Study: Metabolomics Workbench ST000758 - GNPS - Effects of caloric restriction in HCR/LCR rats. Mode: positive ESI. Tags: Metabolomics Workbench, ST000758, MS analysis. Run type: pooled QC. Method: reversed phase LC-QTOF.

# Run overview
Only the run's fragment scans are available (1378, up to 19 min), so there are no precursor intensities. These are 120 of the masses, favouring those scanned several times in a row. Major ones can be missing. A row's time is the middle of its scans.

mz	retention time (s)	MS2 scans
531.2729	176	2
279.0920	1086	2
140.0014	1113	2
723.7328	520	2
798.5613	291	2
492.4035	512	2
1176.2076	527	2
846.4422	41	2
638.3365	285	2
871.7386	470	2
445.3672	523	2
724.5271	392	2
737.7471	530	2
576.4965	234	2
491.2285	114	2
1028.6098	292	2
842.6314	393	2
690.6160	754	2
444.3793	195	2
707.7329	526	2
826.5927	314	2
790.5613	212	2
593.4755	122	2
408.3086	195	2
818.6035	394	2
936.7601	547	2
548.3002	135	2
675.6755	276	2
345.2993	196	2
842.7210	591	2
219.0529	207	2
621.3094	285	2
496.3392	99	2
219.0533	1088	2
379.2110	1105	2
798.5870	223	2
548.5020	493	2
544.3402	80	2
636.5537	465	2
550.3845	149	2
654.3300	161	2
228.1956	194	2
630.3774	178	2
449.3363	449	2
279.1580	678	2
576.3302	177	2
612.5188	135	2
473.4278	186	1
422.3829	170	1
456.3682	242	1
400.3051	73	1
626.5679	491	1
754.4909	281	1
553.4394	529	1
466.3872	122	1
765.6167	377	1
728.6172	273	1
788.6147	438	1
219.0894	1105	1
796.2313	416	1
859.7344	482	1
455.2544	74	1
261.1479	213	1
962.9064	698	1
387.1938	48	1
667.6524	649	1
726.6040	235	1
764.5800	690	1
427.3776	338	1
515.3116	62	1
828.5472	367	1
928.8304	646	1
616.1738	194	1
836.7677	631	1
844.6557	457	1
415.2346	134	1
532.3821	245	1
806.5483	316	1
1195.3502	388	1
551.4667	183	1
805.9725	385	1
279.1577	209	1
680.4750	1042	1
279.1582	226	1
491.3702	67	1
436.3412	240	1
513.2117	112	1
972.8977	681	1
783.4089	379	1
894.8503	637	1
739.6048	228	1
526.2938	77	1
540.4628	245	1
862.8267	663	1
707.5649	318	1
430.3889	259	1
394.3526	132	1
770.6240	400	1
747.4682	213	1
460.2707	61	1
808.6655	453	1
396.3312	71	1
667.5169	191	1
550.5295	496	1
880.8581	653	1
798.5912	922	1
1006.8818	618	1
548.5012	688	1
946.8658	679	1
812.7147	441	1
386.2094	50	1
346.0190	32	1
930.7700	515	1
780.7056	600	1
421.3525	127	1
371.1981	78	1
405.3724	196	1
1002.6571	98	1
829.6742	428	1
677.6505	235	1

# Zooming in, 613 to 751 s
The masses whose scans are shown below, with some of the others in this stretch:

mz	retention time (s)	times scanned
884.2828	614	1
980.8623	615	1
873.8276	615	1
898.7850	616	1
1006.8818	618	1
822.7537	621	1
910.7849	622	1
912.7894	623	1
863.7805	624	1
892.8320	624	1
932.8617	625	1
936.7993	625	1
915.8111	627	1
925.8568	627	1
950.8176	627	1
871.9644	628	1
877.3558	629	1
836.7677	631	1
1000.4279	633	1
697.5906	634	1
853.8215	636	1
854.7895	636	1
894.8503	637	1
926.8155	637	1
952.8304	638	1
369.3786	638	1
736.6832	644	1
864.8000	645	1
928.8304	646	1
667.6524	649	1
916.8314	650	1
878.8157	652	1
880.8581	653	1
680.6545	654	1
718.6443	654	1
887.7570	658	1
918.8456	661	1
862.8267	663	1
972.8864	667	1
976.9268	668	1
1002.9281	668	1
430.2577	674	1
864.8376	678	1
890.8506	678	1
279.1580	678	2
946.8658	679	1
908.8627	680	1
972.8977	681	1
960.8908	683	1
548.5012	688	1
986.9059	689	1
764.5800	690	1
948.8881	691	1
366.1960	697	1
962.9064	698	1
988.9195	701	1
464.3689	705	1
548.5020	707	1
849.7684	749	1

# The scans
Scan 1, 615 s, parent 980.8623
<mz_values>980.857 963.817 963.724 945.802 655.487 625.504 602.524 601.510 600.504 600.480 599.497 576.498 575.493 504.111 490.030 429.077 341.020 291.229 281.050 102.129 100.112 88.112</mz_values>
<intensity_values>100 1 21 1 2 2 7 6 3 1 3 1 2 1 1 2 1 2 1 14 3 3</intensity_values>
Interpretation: By mass alone: 102.129 C6H16N+, 100.112 C6H14N+, 88.112 C5H14N+. No formula scored well. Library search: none.

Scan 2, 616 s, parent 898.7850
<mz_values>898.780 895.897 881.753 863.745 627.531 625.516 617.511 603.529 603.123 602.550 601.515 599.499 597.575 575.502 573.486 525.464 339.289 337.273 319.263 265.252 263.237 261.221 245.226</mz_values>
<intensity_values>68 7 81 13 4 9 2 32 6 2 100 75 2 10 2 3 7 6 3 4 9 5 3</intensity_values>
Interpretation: Precursor ion composition C57H104NO6+; no structure assigned.
Annotated peaks:
- 261.221: C18H29O+
- 263.237: C18H31O+
- 265.252: C18H33O+
- 337.273: C21H37O3+
- 339.289: C21H39O3+
- 575.502: C37H67O4+
- 625.516: C41H69O4+
- 627.531: C41H71O4+
- 863.745: C57H99O5+ loss of H2O + NH3
- 898.780: precursor

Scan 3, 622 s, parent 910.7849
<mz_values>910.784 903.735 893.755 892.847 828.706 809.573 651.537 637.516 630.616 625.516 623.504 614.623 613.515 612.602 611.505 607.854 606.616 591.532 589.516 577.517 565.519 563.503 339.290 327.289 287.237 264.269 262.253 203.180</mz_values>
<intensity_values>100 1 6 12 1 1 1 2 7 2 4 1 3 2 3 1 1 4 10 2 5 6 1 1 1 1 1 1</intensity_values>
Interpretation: Ion formula C58H104NO6+; adduct and structure open. Estimated probability 0.99.
Annotated peaks:
- 203.180: C15H23+
- 262.253: C18H32N+
- 264.269: C18H34N+
- 287.237: C20H31O+
- 327.289: C20H39O3+
- 339.290: C21H39O3+
- 563.503: C36H67O4+
- 565.519: C36H69O4+
- 577.517: C37H69O4+
- 589.516: C38H69O4+
- 591.532: C38H71O4+
- 606.616: C40H80NO2+
- 611.505: C40H67O4+
- 614.623: C42H80NO+
- 623.504: C41H67O4+
- 625.516: C41H69O4+
- 630.616: C42H80NO2+
- 637.516: C42H69O4+
- 651.537: C43H71O4+
- 828.706: C52H94NO6+ loss of C6H10
- 893.755: C58H101O6+ loss of NH3
- 910.784: precursor

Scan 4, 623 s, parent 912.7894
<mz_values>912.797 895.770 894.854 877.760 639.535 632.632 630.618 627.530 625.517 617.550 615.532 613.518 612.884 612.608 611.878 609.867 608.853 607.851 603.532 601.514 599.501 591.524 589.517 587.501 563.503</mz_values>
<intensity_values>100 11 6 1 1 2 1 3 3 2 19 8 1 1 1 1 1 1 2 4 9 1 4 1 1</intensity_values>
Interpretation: Best ion formula, uncertain: C58H104NO6+.

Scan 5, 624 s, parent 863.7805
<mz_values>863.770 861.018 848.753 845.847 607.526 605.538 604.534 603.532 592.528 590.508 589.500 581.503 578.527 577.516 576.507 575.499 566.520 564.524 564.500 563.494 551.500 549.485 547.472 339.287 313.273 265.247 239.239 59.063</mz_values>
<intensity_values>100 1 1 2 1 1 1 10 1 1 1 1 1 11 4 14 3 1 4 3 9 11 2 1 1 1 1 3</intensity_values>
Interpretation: Best ion formula, uncertain: C53H103N2O6+. This ion alone may not settle the call. Estimated probability 0.83.
Annotated peaks:
- 239.239: C16H31O+
- 313.273: C19H37O3+
- 547.472: C35H63O4+
- 563.494: C35H65NO4+•
- 564.500: C35H66NO4+
- 575.499: C32H67N2O6+
- 577.516: C32H69N2O6+
- 592.528: C37H70NO4+

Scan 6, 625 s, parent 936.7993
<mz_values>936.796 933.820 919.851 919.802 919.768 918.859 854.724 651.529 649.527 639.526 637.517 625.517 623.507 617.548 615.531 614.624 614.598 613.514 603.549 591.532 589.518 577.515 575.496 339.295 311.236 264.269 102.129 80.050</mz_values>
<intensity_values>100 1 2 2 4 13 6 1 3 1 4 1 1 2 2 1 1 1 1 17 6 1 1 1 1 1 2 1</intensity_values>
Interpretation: Ion formula C60H106NO6+; adduct and structure open. Estimated probability 0.99.
Annotated peaks:
- 264.269: C18H34N+
- 589.518: C38H69O4+
- 591.532: C38H71O4+
- 617.548: C40H73O4+
- 623.507: C41H67O4+
- 637.517: C42H69O4+
- 649.527: C39H71NO6+•
- 854.724: C54H96NO6+ loss of C6H10
- 919.802: C60H105NO5+•
- 936.796: precursor

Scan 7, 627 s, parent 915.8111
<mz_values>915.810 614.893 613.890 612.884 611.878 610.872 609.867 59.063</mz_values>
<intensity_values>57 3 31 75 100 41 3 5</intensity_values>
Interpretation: Best ion formula, uncertain: C57H107N2O6+. This ion alone may not settle the call. Much of the strong signal is not assigned to this ion.

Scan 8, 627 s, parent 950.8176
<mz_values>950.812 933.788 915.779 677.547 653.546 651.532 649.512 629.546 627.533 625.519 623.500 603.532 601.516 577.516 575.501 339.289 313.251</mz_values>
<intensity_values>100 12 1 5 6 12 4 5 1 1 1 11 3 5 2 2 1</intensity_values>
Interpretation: triacylglycerol; TG 58:7; C61H104O6; [M+NH4]+. Only the total of carbons and double bonds is known.
Annotated peaks:
- 313.251: C22H33O+
- 339.289: C21H39O3+
- 575.501: C37H67O4+
- 577.516: C37H69O4+
- 601.516: C39H69O4+
- 603.532: C39H71O4+
- 623.500: C41H67O4+
- 625.519: C41H69O4+
- 627.533: C41H71O4+
- 651.532: C43H71O4+
- 677.547: C45H73O4+
- 915.779: C61H103O5+ loss of H2O + NH3
- 933.788: C61H105O6+ loss of NH3
- 950.812: precursor

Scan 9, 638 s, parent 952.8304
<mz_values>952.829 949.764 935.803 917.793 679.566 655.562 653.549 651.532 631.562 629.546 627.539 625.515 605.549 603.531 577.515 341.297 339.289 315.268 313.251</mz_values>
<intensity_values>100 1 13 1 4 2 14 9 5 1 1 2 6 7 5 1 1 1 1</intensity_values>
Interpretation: [M+NH4]+ of TG 58:6, C61H106O6 (rule-based lipid annotation). Only the total of carbons and double bonds is known.
Annotated peaks:
- 313.251: C22H33O+
- 315.268: C22H35O+
- 339.289: C21H39O3+
- 603.531: C39H71O4+
- 605.549: C39H73O4+
- 627.539: C41H71O4+
- 651.532: C43H71O4+
- 653.549: C43H73O4+
- 679.566: C45H75O4+
- 917.793: C61H105O5+ loss of H2O + NH3
- 935.803: C61H107O6+ loss of NH3
- 952.829: precursor

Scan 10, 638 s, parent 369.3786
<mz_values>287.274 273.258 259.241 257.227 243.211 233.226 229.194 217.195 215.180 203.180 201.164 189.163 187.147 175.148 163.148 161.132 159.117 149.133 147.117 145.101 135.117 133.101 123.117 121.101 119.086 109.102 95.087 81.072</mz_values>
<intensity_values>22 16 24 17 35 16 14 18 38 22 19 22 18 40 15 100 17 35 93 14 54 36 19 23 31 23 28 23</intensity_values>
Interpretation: By mass alone: 163.148 C12H19+, 161.132 C12H17+, 159.117 C12H15+, 149.133 C11H17+, 147.117 C11H15+, 145.101 C11H13+, 135.117 C10H15+, 133.101 C10H13+, 123.117 C9H15+, 121.101 C9H13+, 119.086 C9H11+, 109.102 C8H13+, 95.087 C7H11+. No formula scored well. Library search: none.

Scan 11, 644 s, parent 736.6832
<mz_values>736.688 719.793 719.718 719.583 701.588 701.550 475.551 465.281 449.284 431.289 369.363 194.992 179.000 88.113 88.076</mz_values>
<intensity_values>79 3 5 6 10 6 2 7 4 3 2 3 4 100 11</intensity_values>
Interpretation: By mass alone: 88.113 C5H14N+, 88.076 C4H10NO+. No formula scored well. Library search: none.

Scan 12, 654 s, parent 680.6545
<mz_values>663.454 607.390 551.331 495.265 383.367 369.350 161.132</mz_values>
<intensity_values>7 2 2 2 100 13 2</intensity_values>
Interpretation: Candidate ion formulas, none certain: C43H86NO4+ 0.25. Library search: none.

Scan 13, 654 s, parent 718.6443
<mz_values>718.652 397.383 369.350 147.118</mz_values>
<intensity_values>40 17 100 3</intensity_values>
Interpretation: Fragments are those of a cholesteryl ester. Mass fits CE 22:4, C49H80O2, as [M+NH4]+.
Annotated peaks:
- 369.350: C27H45+
- 397.383: C29H49+
- 718.652: precursor

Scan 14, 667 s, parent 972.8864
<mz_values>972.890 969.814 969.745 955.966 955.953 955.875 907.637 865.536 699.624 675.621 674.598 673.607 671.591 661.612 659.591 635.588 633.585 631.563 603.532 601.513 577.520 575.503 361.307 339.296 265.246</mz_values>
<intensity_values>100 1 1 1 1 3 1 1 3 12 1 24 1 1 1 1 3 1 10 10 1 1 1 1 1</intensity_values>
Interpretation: Ion formula C62H118NO6+; adduct and structure open. A better scan would help confirm this.

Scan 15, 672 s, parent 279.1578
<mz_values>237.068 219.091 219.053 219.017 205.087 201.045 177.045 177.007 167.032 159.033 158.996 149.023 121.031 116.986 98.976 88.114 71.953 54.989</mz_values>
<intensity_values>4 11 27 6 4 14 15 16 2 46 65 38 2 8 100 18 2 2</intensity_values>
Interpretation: Likely calcium adduct ion: CaC10H27N2O4+. Estimated probability 0.73.

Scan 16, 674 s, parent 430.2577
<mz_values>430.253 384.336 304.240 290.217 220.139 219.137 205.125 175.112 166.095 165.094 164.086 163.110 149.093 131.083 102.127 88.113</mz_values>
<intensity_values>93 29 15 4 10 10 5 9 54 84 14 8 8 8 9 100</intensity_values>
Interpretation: By mass alone: 102.127 C6H16N+, 88.113 C5H14N+. No formula scored well. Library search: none.

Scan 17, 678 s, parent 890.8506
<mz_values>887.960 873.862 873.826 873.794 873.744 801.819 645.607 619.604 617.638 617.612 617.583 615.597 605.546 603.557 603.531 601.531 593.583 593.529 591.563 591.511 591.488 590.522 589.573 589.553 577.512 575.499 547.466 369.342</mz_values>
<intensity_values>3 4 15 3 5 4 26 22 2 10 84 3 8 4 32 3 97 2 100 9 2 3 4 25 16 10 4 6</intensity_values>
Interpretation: Ion formula C57H112NO5+; adduct and structure open. Estimated probability 0.99.
Annotated peaks:
- 589.553: C39H73O3+
- 593.583: C39H77O3+
- 619.604: C41H79O3+
- 645.607: C42H79NO3+•
- 873.826: C57H109O5+ loss of NH3

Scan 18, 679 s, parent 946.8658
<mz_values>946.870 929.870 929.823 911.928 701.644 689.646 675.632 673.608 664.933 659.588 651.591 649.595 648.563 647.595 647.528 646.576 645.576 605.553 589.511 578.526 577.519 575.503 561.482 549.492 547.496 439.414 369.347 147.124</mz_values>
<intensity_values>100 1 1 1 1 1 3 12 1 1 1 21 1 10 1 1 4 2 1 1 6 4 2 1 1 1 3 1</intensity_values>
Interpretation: Best ion formula, uncertain: C60H114NO6+. What was isolated is the M+2 isotope of that ion.

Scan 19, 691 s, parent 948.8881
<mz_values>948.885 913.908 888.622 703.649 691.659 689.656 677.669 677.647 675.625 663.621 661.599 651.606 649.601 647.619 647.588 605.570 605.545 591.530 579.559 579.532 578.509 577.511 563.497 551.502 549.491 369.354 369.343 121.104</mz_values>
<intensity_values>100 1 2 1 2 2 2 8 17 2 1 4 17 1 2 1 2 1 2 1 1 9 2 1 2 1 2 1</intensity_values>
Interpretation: Formula only (level 4): ion C60H118NO6+; adduct uncertain.
Annotated peaks:
- 369.354: C27H45+
- 549.491: C35H65O4+
- 551.502: C35H67O4+
- 579.532: C37H71O4+
- 647.588: C41H77NO4+•
- 675.625: C44H83O4+
- 677.647: C44H85O4+
- 691.659: C45H87O4+
- 948.885: precursor

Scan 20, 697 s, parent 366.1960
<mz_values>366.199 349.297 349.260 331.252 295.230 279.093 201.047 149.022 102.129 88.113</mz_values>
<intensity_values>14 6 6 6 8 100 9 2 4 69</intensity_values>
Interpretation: By mass alone: 88.113 C5H14N+. Candidate ion formulas, none certain: C24H29ClN+ 0.13. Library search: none.

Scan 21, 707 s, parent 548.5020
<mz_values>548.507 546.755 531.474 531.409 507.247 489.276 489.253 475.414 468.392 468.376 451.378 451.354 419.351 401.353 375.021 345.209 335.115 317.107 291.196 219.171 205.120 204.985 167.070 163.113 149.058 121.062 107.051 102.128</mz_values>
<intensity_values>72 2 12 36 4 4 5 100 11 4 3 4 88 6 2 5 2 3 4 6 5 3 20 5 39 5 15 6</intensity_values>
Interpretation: Likely Irganox 1076, CCCCCCCCCCCCCCCCCCOC(=O)CCc1cc(C(C)(C)C)c(O)c(C(C)(C)C)c1 or a close isomer (C35H62O3, [M+NH4]+). A better scan would help confirm this. Estimated probability 0.75.
Annotated peaks:
- 167.070: C9H11O3+
- 291.196: C18H27O3+
- 419.351: C27H47O3+ loss of C8H19N
- 475.414: C31H55O3+ loss of C4H11N
- 548.507: precursor

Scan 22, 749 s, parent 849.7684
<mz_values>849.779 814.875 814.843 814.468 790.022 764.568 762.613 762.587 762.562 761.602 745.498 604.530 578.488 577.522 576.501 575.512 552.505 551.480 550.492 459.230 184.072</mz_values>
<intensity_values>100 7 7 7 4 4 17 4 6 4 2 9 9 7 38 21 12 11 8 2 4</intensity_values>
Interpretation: Best ion formula, uncertain: C57H101O4+.

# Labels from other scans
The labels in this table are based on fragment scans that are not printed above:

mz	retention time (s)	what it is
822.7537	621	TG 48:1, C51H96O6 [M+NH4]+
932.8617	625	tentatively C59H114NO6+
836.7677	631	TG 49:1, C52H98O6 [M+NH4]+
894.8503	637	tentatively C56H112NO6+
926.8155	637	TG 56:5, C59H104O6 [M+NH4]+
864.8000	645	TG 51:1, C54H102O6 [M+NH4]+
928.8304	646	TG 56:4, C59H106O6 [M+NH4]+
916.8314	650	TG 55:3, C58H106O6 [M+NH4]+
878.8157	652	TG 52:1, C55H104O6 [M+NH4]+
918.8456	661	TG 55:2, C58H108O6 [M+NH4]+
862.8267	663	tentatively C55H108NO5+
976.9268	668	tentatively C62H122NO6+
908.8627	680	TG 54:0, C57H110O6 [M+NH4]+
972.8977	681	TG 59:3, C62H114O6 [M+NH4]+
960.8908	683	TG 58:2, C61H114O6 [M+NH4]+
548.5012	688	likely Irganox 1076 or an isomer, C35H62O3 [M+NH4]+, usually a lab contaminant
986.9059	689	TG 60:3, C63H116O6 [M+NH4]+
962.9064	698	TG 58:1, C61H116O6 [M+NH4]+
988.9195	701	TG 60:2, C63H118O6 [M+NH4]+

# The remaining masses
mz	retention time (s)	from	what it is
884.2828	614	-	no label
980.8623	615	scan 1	no label
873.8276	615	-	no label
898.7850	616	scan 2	C57H104NO6+
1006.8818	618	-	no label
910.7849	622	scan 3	C58H104NO6+
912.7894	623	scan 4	perhaps an isotope peak of C58H104NO6+
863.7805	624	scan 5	tentatively C53H103N2O6+
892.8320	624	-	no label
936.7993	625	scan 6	C60H106NO6+
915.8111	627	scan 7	tentatively C57H107N2O6+ (the spectrum may be mixed)
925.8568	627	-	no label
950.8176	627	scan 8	TG 58:7, C61H104O6 [M+NH4]+
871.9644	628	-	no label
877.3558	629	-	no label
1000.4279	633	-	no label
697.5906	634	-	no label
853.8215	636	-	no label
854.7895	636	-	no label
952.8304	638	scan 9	TG 58:6, C61H106O6 [M+NH4]+
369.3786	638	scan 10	no label
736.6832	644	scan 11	no label
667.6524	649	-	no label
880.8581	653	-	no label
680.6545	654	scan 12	no label
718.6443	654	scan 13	CE 22:4, C49H80O2 [M+NH4]+
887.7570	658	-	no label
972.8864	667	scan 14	probably C62H118NO6+
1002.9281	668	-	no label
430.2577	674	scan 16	no label
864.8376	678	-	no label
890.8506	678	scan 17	C57H112NO5+
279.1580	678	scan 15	probably a calcium adduct ion
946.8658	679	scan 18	perhaps an isotope peak of C60H114NO6+
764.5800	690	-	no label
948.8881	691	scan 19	C60H118NO6+
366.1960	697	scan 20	no label
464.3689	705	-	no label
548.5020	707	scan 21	likely Irganox 1076 or an isomer, C35H62O3 [M+NH4]+, usually a lab contaminant
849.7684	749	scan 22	tentatively C57H101O4+